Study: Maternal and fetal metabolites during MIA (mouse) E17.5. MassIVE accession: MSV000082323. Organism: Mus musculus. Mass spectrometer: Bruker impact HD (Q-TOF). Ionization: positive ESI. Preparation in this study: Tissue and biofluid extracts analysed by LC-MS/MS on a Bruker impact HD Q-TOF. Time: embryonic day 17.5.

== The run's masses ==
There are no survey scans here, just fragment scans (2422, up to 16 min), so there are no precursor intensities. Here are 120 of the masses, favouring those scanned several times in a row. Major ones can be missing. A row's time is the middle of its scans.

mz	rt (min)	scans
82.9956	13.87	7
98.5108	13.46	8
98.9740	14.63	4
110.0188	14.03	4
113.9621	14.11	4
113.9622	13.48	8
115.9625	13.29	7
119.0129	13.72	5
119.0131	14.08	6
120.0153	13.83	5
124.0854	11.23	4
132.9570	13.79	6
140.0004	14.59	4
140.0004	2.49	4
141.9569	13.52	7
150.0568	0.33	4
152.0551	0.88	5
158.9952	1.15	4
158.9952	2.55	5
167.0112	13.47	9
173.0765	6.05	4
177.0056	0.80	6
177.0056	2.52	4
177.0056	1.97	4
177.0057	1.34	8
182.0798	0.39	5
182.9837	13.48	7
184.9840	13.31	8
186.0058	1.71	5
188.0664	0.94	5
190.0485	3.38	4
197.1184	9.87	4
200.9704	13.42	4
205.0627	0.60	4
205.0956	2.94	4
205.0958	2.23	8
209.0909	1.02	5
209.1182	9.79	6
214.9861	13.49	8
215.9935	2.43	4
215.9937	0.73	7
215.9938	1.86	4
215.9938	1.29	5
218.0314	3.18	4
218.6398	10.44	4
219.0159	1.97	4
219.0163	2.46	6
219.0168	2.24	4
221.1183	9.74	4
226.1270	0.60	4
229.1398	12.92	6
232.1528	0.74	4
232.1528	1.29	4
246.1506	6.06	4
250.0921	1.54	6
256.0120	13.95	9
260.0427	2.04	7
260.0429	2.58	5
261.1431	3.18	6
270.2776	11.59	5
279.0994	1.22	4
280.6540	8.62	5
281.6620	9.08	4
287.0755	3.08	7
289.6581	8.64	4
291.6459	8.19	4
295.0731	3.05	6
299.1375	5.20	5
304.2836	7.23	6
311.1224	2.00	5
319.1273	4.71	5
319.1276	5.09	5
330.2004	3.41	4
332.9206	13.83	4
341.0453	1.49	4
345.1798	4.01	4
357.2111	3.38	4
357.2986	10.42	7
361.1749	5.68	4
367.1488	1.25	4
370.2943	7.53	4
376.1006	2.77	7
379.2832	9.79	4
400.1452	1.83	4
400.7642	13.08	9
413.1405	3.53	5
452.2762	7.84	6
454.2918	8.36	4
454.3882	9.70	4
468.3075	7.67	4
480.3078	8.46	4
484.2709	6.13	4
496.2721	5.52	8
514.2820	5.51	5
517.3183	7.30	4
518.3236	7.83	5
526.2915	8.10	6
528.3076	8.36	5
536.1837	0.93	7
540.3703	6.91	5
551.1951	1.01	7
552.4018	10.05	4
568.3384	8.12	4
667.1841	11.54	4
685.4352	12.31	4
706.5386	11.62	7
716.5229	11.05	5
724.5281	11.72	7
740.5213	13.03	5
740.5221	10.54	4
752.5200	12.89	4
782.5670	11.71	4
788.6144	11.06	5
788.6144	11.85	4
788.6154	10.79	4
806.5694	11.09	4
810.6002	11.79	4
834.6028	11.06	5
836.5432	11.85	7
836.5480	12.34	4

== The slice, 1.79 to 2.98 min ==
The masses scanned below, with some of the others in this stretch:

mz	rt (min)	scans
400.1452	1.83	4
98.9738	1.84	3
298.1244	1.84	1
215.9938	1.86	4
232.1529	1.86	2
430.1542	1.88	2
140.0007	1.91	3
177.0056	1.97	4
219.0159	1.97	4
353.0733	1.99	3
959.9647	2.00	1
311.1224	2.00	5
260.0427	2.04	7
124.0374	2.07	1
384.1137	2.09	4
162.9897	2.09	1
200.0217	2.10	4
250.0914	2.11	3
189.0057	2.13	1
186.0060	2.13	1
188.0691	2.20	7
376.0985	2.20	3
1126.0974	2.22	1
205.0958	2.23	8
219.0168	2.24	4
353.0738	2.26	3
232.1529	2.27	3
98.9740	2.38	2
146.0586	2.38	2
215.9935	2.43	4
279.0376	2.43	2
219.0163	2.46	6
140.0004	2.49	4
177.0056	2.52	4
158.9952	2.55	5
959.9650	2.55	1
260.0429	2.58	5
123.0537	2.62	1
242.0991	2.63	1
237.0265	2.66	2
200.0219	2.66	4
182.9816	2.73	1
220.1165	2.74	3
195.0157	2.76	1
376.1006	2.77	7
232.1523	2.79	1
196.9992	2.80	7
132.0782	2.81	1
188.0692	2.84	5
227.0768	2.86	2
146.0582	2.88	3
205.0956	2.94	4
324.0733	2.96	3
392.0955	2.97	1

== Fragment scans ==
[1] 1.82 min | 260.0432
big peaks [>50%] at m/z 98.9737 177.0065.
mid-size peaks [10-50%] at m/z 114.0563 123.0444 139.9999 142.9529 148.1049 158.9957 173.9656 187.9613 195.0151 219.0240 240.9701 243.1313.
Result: Reads as calcium adduct ion (CaC8H14NO6+). A better scan would help confirm this.

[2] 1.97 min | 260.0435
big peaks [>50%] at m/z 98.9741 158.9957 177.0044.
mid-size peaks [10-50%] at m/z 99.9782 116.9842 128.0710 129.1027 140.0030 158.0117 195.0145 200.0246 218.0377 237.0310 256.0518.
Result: Reads as calcium adduct ion (CaC8H14NO6+).

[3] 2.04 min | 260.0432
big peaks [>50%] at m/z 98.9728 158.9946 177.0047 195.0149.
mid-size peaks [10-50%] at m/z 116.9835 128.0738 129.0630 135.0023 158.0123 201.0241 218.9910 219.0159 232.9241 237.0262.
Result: Reads as calcium adduct ion (CaC8H14NO6+). A better scan would help confirm this.

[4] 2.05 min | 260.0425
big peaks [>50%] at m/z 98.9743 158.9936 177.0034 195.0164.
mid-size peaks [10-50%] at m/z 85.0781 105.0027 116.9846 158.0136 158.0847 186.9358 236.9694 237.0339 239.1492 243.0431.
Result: Reads as calcium adduct ion (CaC8H14NO6+). A better scan would help confirm this.

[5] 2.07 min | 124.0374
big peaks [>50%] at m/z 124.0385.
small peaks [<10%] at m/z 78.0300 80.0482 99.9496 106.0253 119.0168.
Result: C6H6NO2+; most likely C6H5NO2 as [M+H]+. No structure assigned.

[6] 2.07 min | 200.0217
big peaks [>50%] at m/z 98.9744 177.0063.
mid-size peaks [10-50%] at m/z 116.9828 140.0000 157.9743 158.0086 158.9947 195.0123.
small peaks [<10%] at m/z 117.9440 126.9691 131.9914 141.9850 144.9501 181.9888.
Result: Reads as calcium adduct ion (CaC6H10NO4+).

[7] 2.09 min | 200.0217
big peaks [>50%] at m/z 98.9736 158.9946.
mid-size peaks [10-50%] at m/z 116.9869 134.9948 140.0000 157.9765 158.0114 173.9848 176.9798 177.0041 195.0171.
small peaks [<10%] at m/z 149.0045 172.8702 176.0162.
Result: Reads as calcium adduct ion (CaC6H10NO4+).

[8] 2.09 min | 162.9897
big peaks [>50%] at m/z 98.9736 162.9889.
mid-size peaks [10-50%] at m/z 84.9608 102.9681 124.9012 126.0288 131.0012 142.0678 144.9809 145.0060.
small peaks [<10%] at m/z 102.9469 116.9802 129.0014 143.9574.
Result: Likely inorganic or metal-containing ion.

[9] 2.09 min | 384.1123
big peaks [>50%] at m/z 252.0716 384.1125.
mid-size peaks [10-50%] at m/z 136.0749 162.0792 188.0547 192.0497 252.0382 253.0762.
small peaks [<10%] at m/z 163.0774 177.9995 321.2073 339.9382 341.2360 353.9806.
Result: [M+H]+ of C14H17N5O8, probably S-N6-succinyladenosine, O=C(O)CC(Nc1ncnc2c1ncn2C1OC(CO)C(O)C1O)C(=O)O. Likely class: Purine nucleosides.
Ranked candidates for C14H17N5O8 [M+H]+: S-N6-succinyladenosine, O=C(O)CC(Nc1ncnc2c1ncn2C1OC(CO)C(O)C1O)C(=O)O, p=0.82; other, p=0.18
Assigned peaks: 384.1125 = precursor; 136.0749 = C8H10NO+

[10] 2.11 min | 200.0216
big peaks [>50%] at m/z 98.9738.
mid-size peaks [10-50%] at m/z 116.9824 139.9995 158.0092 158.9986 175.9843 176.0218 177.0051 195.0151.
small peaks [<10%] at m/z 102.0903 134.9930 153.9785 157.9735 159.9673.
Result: Reads as calcium adduct ion (CaC6H10NO4+).

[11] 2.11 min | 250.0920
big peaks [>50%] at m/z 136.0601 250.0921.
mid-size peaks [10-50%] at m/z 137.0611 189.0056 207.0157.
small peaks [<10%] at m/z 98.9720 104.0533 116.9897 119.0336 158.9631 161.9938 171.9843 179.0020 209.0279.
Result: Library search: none. Candidate ion formulas, none certain: C9H16NO7+ 0.17.

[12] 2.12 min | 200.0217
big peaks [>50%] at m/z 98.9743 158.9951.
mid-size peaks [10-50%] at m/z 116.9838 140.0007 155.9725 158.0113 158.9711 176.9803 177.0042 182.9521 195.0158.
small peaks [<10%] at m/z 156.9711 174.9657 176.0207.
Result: Reads as calcium adduct ion (CaC6H10NO4+).

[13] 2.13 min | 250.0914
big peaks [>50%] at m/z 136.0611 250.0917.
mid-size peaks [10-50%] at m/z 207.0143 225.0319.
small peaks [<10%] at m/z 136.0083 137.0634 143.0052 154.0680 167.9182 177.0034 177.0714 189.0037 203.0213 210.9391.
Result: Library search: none. No confident formula.

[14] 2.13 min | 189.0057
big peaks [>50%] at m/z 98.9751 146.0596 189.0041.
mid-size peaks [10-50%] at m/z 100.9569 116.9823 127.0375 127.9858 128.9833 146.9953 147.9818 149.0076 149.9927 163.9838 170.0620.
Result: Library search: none. No confident formula. Neutral losses: C2H2O to 146.9953, C2H4O2 to 128.9833.

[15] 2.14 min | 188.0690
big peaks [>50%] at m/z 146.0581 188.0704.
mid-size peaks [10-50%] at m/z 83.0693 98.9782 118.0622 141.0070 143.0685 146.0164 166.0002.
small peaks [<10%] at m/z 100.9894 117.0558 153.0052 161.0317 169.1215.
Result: Best ion formula, uncertain: C11H10NO2+. A better scan would help confirm this.

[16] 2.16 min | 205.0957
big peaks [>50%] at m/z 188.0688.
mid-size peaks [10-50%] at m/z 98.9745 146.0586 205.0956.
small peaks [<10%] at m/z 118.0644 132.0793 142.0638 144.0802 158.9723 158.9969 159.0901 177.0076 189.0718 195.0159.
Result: [M+H]+ of C11H12N2O2, probably Tryptophan, NC(Cc1c[nH]c2ccccc12)C(=O)O. Likely class: Indoles and derivatives.
Ranked candidates for C11H12N2O2 [M+H]+: Tryptophan, NC(Cc1c[nH]c2ccccc12)C(=O)O, p=0.80; other, p=0.20
Assigned peaks: 205.0956 = precursor; 188.0688 = C11H10NO2+ loss of NH3; 159.0901 = C10H11N2+ tryptophan immonium; 146.0586 = C9H8NO+ loss of C2H5NO; 144.0802 = C10H10N+ loss of CH3NO2; 118.0644 = C8H8N+ (*c1c[nH]c2ccccc12)

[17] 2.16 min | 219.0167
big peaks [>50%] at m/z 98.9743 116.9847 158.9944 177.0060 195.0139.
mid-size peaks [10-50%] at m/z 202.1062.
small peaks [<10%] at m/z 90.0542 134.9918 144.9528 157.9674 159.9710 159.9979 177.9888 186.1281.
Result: Likely metal adduct ion.

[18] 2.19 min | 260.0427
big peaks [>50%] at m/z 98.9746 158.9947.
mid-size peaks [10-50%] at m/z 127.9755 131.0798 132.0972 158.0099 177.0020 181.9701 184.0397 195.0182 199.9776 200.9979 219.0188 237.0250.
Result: Reads as calcium adduct ion (CaC8H14NO6+).

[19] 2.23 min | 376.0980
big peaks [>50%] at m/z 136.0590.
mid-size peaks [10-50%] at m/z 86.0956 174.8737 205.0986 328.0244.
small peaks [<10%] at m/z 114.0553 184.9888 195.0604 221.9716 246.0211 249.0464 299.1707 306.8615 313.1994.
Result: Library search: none. No confident formula. Small ions: 86.0956 C5H12N+. Often a marker: 86.0956 (leucine or isoleucine immonium); isomers are possible.

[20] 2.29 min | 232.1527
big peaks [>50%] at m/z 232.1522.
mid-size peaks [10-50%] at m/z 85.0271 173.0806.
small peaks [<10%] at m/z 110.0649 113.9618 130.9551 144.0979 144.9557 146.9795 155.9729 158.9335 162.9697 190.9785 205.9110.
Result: The ion is C11H22NO4+. Likely class: Fatty Acyls.
Assigned peaks: 232.1522 = precursor; 85.0271 = C4H5O2+

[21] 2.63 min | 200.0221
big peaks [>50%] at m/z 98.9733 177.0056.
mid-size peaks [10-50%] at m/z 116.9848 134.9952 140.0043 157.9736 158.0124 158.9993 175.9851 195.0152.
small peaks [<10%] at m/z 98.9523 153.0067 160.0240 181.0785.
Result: Reads as calcium adduct ion (CaC6H10NO4+).

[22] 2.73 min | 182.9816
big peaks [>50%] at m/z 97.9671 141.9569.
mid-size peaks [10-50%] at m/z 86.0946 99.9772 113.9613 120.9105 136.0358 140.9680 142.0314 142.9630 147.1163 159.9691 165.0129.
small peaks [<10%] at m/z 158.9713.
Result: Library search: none. No confident formula.

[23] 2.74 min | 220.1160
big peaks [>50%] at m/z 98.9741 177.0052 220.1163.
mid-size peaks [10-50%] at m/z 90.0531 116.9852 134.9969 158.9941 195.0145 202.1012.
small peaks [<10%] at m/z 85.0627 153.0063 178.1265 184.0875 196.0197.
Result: The ion is C9H18NO5+. Some main peaks are unassigned, so the spectrum may be mixed.

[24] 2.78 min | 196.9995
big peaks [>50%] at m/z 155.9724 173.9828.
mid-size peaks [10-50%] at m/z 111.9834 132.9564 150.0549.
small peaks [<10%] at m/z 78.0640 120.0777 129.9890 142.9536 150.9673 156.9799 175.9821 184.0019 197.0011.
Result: Likely inorganic or metal-containing ion.

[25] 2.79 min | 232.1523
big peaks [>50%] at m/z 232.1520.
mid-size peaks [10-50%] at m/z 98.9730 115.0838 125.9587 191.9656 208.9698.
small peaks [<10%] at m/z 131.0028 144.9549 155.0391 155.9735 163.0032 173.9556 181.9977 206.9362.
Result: Best ion formula, uncertain: C11H22NO4+. A better scan would help confirm this.

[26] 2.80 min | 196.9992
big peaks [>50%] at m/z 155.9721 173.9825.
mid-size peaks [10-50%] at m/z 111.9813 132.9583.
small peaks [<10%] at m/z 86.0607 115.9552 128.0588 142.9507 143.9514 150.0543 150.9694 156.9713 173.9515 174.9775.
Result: Likely inorganic or metal-containing ion.

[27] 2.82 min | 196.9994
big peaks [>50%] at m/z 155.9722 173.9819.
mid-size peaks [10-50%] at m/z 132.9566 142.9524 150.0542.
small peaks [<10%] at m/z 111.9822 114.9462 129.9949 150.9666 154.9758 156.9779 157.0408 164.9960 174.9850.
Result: Likely inorganic or metal-containing ion.

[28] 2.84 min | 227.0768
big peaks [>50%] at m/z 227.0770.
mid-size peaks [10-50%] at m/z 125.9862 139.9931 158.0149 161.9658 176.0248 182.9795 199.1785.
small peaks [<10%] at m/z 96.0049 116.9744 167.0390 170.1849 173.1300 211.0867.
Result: The ion is C11H12N2NaO2+. Another ion of the same compound would help confirm this.

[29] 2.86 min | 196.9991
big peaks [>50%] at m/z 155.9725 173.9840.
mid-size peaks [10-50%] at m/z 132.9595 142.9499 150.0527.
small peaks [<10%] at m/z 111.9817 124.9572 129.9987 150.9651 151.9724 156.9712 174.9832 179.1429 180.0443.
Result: Likely inorganic or metal-containing ion.

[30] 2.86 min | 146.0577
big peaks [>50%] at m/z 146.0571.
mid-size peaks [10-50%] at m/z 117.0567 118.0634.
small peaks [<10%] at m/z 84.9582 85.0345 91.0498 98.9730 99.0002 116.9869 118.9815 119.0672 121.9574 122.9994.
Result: Best ion formula, uncertain: C7H9NNaO+. This spectrum alone may not be enough to confirm it.

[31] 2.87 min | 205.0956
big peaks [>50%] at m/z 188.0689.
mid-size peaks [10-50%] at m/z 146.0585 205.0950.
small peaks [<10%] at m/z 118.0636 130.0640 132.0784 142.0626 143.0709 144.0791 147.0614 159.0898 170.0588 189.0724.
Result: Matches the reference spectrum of Tryptophan. Formula C11H12N2O2, ion [M+H]+, structure C(N)(Cc1c[nH]c2ccccc12)C(=O)O. Ambiguous: O=C(O)CNCc1c[nH]c2ccccc12 fits too.
Assigned peaks: 205.0950 = precursor; 188.0689 = C11H10NO2+ loss of NH3; 170.0588 = C11H8NO+ loss of H2O + NH3; 159.0898 = C10H11N2+ loss of CH2O2; 146.0585 = C9H8NO+ loss of C2H5NO; 144.0791 = C10H10N+ loss of CH3NO2; 132.0784 = C9H10N+ loss of C2H3NO2; 118.0636 = C8H8N+ loss of C3H5NO2

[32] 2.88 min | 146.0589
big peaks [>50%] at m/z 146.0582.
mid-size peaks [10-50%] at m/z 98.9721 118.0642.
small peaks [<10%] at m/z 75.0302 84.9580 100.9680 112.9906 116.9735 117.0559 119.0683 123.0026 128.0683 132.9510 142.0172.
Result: The ion is C9H8NO+. A better scan would help confirm this.
Assigned peaks: 146.0582 = precursor; 118.0642 = C8H8N+ loss of CO; 117.0559 = C8H7N+•

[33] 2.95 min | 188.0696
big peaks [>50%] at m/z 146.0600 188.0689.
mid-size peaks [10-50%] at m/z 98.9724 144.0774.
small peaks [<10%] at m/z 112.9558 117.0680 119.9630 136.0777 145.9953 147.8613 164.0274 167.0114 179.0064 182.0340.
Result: The ion is C11H10NO2+.

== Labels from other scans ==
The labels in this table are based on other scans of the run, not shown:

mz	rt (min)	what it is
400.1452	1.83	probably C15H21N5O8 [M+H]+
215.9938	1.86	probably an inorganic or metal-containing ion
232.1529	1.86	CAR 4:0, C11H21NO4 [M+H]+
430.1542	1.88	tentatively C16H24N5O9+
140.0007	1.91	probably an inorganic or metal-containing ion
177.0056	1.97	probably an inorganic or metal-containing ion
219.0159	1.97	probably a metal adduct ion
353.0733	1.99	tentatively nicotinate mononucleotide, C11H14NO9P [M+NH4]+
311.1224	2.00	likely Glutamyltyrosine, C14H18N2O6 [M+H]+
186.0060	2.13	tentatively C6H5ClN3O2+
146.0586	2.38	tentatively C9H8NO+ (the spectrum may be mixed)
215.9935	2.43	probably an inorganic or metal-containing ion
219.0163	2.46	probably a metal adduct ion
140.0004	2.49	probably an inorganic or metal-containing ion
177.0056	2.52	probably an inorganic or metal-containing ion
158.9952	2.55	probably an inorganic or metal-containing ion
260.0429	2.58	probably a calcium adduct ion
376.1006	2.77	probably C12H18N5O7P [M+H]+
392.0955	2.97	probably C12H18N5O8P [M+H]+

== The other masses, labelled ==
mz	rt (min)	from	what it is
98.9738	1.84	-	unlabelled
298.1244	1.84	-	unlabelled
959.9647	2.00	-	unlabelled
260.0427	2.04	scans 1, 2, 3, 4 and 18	probably a calcium adduct ion
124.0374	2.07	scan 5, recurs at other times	probably C6H5NO2 [M+H]+ (perhaps background, or a peak's tail)
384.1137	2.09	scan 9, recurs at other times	likely S-N6-succinyladenosine, C14H17N5O8 [M+H]+ (perhaps background, or a peak's tail)
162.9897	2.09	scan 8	probably an inorganic or metal-containing ion
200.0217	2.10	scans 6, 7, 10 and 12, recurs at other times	probably a calcium adduct ion (perhaps background, or a peak's tail)
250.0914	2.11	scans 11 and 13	unlabelled
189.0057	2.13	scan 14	unlabelled
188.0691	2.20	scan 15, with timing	probably [M+H-NH3]+ of the molecule that gives 205.0958 (likely Tryptophan)
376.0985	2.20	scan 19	unlabelled
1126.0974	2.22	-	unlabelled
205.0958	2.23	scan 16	likely Tryptophan, C11H12N2O2 [M+H]+
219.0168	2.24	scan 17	probably a metal adduct ion
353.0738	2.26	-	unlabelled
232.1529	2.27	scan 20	C11H22NO4+
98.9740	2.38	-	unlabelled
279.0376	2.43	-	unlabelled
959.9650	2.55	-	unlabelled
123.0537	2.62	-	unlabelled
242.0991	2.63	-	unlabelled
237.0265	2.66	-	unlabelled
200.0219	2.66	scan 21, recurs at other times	probably a calcium adduct ion (perhaps background, or a peak's tail)
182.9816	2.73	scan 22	unlabelled
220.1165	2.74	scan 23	probably C9H18NO5+ (the spectrum may be mixed)
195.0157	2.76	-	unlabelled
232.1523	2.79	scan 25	tentatively C11H22NO4+
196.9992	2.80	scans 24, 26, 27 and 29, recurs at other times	probably an inorganic or metal-containing ion (perhaps background, or a peak's tail)
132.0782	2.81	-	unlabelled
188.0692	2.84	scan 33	probably C11H10NO2+
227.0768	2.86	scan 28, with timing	probably [M+Na]+ of the molecule that gives 205.0956 (putatively Tryptophan or an isomer)
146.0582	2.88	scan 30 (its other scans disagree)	tentatively C7H9NNaO+
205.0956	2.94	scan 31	putatively Tryptophan or an isomer, C11H12N2O2 [M+H]+
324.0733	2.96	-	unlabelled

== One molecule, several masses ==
- At 2.23 min, 2 masses probably come from one molecule, likely Tryptophan (C11H12N2O2): 205.0958 [M+H]+ and 188.0691 [M+H-NH3]+.
- At 2.94 min, 2 masses probably come from one molecule, putatively Tryptophan or an isomer (C11H12N2O2): 205.0956 [M+H]+ and 227.0768 [M+Na]+.